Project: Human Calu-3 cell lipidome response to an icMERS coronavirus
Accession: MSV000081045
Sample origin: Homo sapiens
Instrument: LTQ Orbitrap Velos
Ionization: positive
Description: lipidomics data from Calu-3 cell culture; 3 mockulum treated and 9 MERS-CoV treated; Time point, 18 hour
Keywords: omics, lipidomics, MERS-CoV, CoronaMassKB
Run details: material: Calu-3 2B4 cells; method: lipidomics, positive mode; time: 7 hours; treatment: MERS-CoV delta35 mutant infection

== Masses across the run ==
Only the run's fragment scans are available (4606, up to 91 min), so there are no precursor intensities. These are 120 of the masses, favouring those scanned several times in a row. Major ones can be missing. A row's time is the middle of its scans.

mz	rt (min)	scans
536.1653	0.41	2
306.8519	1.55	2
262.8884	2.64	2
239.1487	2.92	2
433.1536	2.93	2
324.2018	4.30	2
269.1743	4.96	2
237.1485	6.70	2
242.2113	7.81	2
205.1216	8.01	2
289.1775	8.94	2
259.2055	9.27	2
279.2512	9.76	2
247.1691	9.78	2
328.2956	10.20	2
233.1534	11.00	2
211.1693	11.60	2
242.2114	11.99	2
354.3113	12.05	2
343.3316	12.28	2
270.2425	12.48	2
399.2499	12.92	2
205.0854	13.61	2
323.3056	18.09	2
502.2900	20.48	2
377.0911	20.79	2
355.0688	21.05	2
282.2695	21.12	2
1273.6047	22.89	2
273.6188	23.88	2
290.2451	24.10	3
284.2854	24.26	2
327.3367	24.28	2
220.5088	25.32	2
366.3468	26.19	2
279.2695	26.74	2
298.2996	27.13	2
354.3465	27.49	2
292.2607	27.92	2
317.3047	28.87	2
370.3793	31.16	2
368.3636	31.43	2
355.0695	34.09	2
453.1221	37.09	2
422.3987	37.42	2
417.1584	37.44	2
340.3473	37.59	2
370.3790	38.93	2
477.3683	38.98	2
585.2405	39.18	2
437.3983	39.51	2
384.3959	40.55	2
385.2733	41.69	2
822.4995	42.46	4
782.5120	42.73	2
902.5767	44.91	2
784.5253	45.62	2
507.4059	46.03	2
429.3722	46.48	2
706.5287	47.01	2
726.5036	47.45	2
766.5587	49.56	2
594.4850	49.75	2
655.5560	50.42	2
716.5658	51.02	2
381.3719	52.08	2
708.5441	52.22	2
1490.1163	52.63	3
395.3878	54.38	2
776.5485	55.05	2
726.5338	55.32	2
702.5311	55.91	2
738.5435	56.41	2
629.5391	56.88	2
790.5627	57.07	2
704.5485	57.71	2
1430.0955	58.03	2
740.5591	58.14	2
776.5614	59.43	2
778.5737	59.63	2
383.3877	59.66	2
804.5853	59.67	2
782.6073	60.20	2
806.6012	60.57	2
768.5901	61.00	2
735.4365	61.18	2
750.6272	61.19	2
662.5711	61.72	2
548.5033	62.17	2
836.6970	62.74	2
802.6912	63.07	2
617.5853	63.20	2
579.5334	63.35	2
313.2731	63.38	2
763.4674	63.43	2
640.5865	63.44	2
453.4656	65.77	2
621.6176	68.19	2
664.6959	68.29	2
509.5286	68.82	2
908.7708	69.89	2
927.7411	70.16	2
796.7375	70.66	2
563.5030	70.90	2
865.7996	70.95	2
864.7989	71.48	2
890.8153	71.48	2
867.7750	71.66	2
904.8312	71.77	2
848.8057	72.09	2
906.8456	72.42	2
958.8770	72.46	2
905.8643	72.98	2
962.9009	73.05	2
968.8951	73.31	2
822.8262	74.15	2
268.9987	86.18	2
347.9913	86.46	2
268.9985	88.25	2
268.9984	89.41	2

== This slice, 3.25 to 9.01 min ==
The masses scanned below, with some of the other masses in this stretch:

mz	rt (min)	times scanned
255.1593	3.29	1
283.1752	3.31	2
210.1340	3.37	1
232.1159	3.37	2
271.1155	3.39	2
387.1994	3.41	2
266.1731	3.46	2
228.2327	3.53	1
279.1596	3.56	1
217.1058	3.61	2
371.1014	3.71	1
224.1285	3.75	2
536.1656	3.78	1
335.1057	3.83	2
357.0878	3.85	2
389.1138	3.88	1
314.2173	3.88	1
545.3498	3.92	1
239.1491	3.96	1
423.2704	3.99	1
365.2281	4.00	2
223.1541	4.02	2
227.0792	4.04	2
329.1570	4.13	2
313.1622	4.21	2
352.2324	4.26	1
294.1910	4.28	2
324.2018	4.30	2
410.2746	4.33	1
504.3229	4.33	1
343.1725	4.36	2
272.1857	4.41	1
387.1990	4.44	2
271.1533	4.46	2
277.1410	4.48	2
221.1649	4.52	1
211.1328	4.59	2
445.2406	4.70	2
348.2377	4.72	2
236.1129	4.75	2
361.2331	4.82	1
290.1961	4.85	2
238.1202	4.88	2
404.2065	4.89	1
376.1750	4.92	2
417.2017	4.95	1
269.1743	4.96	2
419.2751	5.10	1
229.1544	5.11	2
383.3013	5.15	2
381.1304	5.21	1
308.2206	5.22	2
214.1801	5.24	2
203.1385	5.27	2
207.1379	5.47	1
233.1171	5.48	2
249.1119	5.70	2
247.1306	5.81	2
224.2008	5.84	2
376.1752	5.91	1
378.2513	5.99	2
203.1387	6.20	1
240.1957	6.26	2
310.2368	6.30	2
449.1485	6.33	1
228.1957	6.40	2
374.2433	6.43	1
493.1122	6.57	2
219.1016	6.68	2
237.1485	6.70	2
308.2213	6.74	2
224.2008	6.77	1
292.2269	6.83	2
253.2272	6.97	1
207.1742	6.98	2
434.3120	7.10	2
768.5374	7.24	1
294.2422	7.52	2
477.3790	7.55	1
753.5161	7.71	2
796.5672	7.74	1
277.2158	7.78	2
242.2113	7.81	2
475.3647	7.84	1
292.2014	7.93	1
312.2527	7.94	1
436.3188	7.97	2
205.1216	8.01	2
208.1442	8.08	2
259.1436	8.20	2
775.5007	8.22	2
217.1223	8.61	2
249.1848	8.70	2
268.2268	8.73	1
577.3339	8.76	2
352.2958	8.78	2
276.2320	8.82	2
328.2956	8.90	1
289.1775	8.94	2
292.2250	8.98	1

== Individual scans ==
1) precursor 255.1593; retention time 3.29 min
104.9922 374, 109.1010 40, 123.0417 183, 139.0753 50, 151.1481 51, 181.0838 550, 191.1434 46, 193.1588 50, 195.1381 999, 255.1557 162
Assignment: Best ion formula, uncertain: C14H23O4+. This scan alone may not settle the call.

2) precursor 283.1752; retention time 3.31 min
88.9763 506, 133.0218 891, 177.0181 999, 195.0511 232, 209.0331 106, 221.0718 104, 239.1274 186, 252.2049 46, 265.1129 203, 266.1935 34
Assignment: Composition C12H27O7+; not identified further. This scan alone may not settle the call. Some main peaks are unassigned, so the spectrum may be mixed.

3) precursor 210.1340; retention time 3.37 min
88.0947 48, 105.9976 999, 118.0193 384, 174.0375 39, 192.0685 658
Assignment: Best ion formula, uncertain: C8H20NO5+. This scan alone may not settle the call. Some main peaks are unassigned, so the spectrum may be mixed.

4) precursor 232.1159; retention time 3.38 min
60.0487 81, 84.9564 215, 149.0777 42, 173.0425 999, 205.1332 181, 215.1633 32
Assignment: Tentatively bis-tris, OCCN(CCO)C(CO)(CO)CO (C8H19NO5, [M+Na]+). Another ion of the same compound would help confirm this. (p = 0.51).
Peaks: 173.0425 C5H10NaO5+ (C3H9N lost)

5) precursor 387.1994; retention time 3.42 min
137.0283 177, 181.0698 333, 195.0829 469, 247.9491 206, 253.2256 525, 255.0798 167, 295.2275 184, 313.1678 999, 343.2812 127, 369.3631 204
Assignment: Best ion formula, uncertain: C17H32NaO8+. This scan alone may not settle the call. Some main peaks are unassigned, so the spectrum may be mixed.

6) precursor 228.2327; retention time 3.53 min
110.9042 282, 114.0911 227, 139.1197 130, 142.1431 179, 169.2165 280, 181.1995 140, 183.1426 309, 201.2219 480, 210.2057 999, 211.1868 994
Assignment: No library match. No confident formula. Mass differences fit HCN to 201.2219. Fragments with one fitting formula: 114.0911 C6H12NO+.

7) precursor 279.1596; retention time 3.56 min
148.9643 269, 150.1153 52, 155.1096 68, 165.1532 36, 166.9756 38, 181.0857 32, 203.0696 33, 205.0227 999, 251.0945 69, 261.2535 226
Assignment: Best ion formula, uncertain: C16H23O4+. This scan alone may not settle the call. Some main peaks are unassigned, so the spectrum may be mixed.

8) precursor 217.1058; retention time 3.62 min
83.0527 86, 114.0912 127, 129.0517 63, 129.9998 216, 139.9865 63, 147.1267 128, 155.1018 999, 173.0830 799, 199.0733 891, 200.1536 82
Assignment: Best ion formula, uncertain: C10H17O5+. This scan alone may not settle the call. Some main peaks are unassigned, so the spectrum may be mixed.

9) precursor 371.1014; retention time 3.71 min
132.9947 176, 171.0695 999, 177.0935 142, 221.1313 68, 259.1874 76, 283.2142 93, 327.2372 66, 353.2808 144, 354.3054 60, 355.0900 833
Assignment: Likely siloxane background ion. This scan alone may not settle the call. (p = 0.93)

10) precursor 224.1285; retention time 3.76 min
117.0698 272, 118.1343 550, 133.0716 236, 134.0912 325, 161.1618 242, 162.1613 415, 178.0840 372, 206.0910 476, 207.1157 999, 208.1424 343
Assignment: Best ion formula, uncertain: C12H18NO3+. This scan alone may not settle the call. Some main peaks are unassigned, so the spectrum may be mixed.

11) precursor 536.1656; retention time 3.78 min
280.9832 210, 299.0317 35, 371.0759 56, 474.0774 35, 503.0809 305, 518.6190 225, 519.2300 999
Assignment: Likely siloxane background ion. This scan alone may not settle the call. (p = 0.93)

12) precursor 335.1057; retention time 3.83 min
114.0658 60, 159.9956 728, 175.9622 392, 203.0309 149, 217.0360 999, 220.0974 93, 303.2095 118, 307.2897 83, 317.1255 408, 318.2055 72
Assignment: Composition C16H19N2O4S+; not identified further. This scan alone may not settle the call.

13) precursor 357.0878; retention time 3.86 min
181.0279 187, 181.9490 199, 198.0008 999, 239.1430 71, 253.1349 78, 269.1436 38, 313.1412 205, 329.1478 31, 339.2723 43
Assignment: Likely Penicillin G, CC1(C)SC2C(NC(=O)Cc3ccccc3)C(=O)N2C1C(=O)O or a close isomer (C16H18N2O4S, [M+Na]+). (p = 0.83) Class: Peptidomimetics. This scan alone may not settle the call.

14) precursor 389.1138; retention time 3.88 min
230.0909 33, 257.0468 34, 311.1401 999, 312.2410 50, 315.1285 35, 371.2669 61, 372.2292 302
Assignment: Composition C17H22N2NaO5S+; not identified further. Another ion of the same compound would help confirm this. Some main peaks are unassigned, so the spectrum may be mixed.

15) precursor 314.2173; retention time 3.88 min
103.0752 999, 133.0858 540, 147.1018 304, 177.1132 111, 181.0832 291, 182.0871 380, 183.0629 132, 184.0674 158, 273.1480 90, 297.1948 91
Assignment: Tentatively hexaethylene glycol monomethyl ether, COCCOCCOCCOCCOCCOCCO (C13H28O7, [M+NH4]+). This scan alone may not settle the call. (p = 0.62).
Peaks: 147.1018 C7H15O3+; 133.0858 C6H13O3+; 103.0752 C5H11O2+
Chance of each structure for C13H28O7 [M+NH4]+: hexaethylene glycol monomethyl ether, COCCOCCOCCOCCOCCOCCO (62%); other (38%)

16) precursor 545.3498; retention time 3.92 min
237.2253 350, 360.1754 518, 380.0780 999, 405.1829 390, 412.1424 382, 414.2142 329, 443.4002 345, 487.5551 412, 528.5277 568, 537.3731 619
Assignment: Best ion formula, uncertain: C31H50N2O4P+. Another ion of the same compound would help confirm this. Some main peaks are unassigned, so the spectrum may be mixed.

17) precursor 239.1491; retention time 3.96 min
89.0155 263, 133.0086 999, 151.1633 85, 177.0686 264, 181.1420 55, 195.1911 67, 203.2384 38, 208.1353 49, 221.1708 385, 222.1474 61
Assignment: Best ion formula, uncertain: C10H23O6+. This scan alone may not settle the call. Some main peaks are unassigned, so the spectrum may be mixed.

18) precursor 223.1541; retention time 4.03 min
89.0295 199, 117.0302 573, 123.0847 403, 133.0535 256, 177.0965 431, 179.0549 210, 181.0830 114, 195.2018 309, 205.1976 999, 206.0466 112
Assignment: Composition C10H23O5+; not identified further. This scan alone may not settle the call. Some main peaks are unassigned, so the spectrum may be mixed.

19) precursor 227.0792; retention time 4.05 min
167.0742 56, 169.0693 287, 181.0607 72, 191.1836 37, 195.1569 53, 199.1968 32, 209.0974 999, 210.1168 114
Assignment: Composition C11H12N2NaO2+; not identified further. Another ion of the same compound would help confirm this. Some main peaks are unassigned, so the spectrum may be mixed.

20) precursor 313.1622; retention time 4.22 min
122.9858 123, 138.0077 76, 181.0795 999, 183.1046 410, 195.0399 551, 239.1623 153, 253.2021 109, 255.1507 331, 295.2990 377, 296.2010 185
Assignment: Best ion formula, uncertain: C14H26NaO6+. This scan alone may not settle the call. Some main peaks are unassigned, so the spectrum may be mixed.

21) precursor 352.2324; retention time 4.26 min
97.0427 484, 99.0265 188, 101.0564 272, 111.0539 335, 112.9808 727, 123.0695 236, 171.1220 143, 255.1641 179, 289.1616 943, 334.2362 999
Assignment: Composition C16H34NO7+; not identified further. This scan alone may not settle the call. Some main peaks are unassigned, so the spectrum may be mixed.

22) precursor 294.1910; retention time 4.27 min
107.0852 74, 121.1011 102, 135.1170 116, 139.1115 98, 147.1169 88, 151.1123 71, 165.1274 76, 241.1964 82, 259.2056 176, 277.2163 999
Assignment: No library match. No confident formula. Fragments with one fitting formula: 151.1123 C10H15O+.

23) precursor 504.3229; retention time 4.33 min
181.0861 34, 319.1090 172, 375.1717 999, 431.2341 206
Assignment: C29H47NO4P+; most likely C29H43O4P as [M+NH4]+. No structure assigned. (p = 0.71).
Peaks: 431.2341 C25H36O4P+ (C4H11N lost); 375.1717 C21H28O4P+; 319.1090 C17H20O4P+
Chance of each structure for C29H43O4P [M+NH4]+: CC(C)(C)c1cc2c(c(C(C)(C)C)c1)OP(=O)(O)Oc1c(cc(C(C)(C)C)cc1C(C)(C)C)C2 (35%); other (65%)

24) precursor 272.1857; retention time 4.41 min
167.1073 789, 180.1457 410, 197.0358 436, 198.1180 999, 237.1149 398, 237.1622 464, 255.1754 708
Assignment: Best ion formula, uncertain: C14H26NO4+. This scan alone may not settle the call.

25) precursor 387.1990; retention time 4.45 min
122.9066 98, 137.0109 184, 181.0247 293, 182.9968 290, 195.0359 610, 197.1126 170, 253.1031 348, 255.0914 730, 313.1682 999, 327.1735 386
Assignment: Best ion formula, uncertain: C17H32NaO8+. This scan alone may not settle the call. Some main peaks are unassigned, so the spectrum may be mixed.

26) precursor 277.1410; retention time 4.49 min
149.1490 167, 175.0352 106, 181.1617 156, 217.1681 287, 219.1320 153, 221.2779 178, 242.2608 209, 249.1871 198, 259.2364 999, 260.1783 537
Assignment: Best ion formula, uncertain: C14H22NaO4+. Another ion of the same compound would help confirm this. Some main peaks are unassigned, so the spectrum may be mixed.

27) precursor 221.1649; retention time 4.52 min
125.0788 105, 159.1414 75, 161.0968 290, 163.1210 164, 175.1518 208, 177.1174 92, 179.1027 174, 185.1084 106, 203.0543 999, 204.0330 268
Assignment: Best ion formula, uncertain: C13H21N2O+. This scan alone may not settle the call. Some main peaks are unassigned, so the spectrum may be mixed.

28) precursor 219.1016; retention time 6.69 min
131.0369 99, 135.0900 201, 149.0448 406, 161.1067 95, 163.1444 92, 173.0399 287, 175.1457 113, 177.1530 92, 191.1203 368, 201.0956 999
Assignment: Composition C13H15O3+; not identified further. This scan alone may not settle the call. Some main peaks are unassigned, so the spectrum may be mixed.

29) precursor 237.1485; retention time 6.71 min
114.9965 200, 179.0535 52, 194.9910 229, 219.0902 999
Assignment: Composition C14H21O3+; not identified further. This scan alone may not settle the call. Some main peaks are unassigned, so the spectrum may be mixed.

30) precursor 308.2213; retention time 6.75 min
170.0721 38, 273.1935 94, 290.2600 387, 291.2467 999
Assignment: Composition C18H30NO3+; not identified further. This scan alone may not settle the call. Some main peaks are unassigned, so the spectrum may be mixed.

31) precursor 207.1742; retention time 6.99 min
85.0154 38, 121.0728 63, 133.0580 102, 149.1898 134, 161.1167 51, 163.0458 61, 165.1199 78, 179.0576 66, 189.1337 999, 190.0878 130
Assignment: Composition C14H23O+; not identified further. This scan alone may not settle the call. Some main peaks are unassigned, so the spectrum may be mixed.

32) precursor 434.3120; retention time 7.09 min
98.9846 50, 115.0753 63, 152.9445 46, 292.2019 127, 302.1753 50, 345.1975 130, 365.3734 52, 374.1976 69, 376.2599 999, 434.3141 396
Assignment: C23H40N5O3+; most likely C23H39N5O3 as [M+H]+. No structure assigned. This scan alone may not settle the call. (p = 0.71).
Peaks: 434.3141 C23H40N5O3+ (precursor); 376.2599 C21H34N3O3+ (C2H6N2 lost); 302.1753 C18H24NO3+; 292.2019 C16H26N3O2+; 115.0753 C6H11O2+

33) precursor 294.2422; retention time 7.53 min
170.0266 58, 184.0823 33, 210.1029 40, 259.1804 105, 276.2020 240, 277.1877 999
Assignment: Composition C18H32NO2+; not identified further. This scan alone may not settle the call. Some main peaks are unassigned, so the spectrum may be mixed.

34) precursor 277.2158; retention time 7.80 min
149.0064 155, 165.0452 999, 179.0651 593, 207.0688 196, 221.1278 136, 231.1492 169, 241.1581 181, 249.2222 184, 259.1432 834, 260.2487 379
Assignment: Composition C18H29O2+; not identified further. This scan alone may not settle the call. Some main peaks are unassigned, so the spectrum may be mixed.

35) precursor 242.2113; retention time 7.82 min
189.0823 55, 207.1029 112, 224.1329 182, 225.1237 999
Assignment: Best ion formula, uncertain: C14H28NO2+. Some main peaks are unassigned, so the spectrum may be mixed.

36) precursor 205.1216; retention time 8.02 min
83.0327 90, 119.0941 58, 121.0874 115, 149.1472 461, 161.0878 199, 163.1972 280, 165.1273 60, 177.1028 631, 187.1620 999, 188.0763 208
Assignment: Best ion formula, uncertain: C13H17O2+. This scan alone may not settle the call. Some main peaks are unassigned, so the spectrum may be mixed.

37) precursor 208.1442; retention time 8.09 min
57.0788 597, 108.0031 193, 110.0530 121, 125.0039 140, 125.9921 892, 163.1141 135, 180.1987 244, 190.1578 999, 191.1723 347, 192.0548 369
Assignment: Best ion formula, uncertain: C11H18N3O+. This scan alone may not settle the call. Some main peaks are unassigned, so the spectrum may be mixed.

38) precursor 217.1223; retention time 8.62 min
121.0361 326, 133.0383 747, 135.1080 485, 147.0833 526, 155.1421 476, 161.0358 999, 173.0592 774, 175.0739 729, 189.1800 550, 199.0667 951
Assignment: Composition C14H17O2+; not identified further. This scan alone may not settle the call. Some main peaks are unassigned, so the spectrum may be mixed.

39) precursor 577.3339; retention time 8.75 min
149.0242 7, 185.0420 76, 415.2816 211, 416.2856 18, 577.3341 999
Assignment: [M+Na]+ of C30H50O9; a weak lead is CC(CCC(=O)OC1OC(CO)C(O)C(O)C1O)C1CCC2C3C(O)CC4CC(O)CCC4(C)C3CCC12C or something close to it. (p = 0.51). Class: Steroids and steroid derivatives.
Peaks: 577.3341 C30H50NaO9+ (precursor); 415.2816 C24H40NaO4+; 185.0420 C6H10NaO5+
Chance of each structure for C30H50O9 [M+Na]+: CC(CCC(=O)OC1OC(CO)C(O)C(O)C1O)C1CCC2C3C(O)CC4CC(O)CCC4(C)C3CCC12C (5%); deoxycholayl-24-galactoside, CC(CCC(=O)OC1OC(CO)C(O)C(O)C1O)C1CCC2C3CCC4CC(O)CCC4(C)C3CC(O)C12C (5%); other (90%)

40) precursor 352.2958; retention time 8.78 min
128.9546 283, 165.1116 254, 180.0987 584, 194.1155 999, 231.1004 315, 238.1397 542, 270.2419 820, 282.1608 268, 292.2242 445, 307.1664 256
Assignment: Best ion formula, uncertain: C20H38N3O2+. This scan alone may not settle the call.

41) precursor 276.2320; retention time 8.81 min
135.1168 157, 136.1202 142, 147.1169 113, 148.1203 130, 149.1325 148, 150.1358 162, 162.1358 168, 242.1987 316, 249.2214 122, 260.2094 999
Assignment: Composition C18H30NO+; not identified further. This scan alone may not settle the call. Some main peaks are unassigned, so the spectrum may be mixed.

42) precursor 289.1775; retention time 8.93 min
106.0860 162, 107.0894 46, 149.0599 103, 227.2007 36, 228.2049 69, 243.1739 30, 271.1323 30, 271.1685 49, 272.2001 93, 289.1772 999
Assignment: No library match. No confident formula. Fragments with one fitting formula: 106.0860 C4H12NO2+.

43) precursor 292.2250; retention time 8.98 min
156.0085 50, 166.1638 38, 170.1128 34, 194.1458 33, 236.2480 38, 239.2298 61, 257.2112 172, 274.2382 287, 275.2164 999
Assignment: Best ion formula, uncertain: C16H31NNaO2+. Another ion of the same compound would help confirm this.

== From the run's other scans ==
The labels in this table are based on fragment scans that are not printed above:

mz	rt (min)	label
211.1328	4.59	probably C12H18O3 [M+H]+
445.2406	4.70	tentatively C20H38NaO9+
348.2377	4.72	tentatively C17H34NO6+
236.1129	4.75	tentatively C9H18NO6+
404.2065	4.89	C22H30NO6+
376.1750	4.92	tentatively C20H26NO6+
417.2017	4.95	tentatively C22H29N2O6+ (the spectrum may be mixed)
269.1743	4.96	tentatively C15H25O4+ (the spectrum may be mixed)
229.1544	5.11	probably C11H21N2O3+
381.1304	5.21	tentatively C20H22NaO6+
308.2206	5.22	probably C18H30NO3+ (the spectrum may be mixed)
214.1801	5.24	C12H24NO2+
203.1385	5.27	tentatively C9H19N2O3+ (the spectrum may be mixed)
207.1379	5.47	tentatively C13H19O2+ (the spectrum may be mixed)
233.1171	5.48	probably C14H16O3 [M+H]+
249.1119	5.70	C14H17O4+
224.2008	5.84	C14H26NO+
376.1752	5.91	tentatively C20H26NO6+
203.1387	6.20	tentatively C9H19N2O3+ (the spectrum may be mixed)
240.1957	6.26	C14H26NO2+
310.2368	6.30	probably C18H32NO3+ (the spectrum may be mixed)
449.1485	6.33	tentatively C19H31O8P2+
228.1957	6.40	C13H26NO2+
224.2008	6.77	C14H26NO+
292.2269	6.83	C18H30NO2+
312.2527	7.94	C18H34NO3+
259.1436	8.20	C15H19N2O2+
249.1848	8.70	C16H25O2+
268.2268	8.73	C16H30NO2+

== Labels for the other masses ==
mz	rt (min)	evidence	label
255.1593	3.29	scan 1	tentatively C14H23O4+
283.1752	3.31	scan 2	probably C12H27O7+ (the spectrum may be mixed)
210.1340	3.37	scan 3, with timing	probably [M+H]+ of the molecule that gives 232.1159 (tentatively bis-tris), usually a lab contaminant
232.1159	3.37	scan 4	tentatively bis-tris, C8H19NO5 [M+Na]+, usually a lab contaminant
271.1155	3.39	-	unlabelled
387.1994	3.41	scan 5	tentatively C17H32NaO8+ (the spectrum may be mixed)
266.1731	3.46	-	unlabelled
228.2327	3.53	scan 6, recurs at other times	unlabelled (perhaps background, or a peak's tail)
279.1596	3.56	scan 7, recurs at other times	tentatively C16H23O4+ (the spectrum may be mixed) (perhaps background, or a peak's tail)
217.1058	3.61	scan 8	tentatively C10H17O5+ (the spectrum may be mixed)
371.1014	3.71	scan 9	probably a siloxane background ion
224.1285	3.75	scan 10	tentatively C12H18NO3+ (the spectrum may be mixed)
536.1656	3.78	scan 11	probably a siloxane background ion
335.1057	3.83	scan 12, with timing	probably [M+H]+ of the molecule that gives 357.0878 (likely Penicillin G or an isomer)
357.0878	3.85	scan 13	likely Penicillin G or an isomer, C16H18N2O4S [M+Na]+
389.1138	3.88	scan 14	probably C17H22N2NaO5S+ (the spectrum may be mixed)
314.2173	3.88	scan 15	tentatively hexaethylene glycol monomethyl ether, C13H28O7 [M+NH4]+, usually a lab contaminant
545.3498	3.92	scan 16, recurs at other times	tentatively C31H50N2O4P+ (the spectrum may be mixed) (perhaps background, or a peak's tail)
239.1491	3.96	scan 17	tentatively C10H23O6+ (the spectrum may be mixed)
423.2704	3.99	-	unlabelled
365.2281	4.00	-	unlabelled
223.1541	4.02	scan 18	probably C10H23O5+ (the spectrum may be mixed)
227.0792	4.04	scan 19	probably C11H12N2NaO2+ (the spectrum may be mixed)
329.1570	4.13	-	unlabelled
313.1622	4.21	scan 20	tentatively C14H26NaO6+ (the spectrum may be mixed)
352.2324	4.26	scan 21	probably C16H34NO7+ (the spectrum may be mixed)
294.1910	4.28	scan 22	unlabelled
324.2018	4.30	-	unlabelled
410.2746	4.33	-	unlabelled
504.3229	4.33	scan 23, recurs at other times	probably C29H43O4P [M+NH4]+ (perhaps background, or a peak's tail)
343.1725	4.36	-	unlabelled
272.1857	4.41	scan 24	tentatively C14H26NO4+
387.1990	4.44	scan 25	tentatively C17H32NaO8+ (the spectrum may be mixed)
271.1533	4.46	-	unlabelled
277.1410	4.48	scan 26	tentatively C14H22NaO4+ (the spectrum may be mixed)
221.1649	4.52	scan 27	tentatively C13H21N2O+ (the spectrum may be mixed)
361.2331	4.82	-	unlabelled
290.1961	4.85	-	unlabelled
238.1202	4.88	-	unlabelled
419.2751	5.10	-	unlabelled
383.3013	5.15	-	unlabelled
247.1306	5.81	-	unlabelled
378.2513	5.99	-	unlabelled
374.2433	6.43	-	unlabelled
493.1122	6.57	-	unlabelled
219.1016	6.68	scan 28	probably C13H15O3+ (the spectrum may be mixed)
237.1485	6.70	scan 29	probably C14H21O3+ (the spectrum may be mixed)
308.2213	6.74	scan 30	probably C18H30NO3+ (the spectrum may be mixed)
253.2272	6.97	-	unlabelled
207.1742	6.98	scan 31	probably C14H23O+ (the spectrum may be mixed)
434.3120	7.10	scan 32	probably C23H39N5O3 [M+H]+
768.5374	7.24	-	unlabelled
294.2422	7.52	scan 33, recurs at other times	probably C18H32NO2+ (the spectrum may be mixed) (perhaps background, or a peak's tail)
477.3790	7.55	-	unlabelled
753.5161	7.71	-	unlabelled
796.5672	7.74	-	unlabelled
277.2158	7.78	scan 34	probably C18H29O2+ (the spectrum may be mixed)
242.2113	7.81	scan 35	tentatively C14H28NO2+ (the spectrum may be mixed)
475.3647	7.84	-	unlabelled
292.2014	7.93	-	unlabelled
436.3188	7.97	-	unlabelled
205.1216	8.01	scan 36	tentatively C13H17O2+ (the spectrum may be mixed)
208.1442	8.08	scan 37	tentatively C11H18N3O+ (the spectrum may be mixed)
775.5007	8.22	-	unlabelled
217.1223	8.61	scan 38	probably C14H17O2+ (the spectrum may be mixed)
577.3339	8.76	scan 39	tentatively CC(CCC(=O)OC1OC(CO)C(O)C(O)C1O)C1CCC2C3C(O)CC4CC(O)CCC4(C)C3CCC12C or an isomer, C30H50O9 [M+Na]+
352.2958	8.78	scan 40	tentatively C20H38N3O2+
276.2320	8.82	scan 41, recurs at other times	probably C18H30NO+ (the spectrum may be mixed) (perhaps background, or a peak's tail)
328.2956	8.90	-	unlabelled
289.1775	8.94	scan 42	unlabelled
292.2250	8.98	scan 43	tentatively C16H31NNaO2+

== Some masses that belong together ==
- At 3.37 min, 2 masses probably come from one molecule, tentatively bis-tris (C8H19NO5), usually a lab contaminant: 232.1159 [M+Na]+ and 210.1340 [M+H]+.
- At 3.85 min, 2 masses probably come from one molecule, likely Penicillin G or an isomer (C16H18N2O4S): 357.0878 [M+Na]+ and 335.1057 [M+H]+.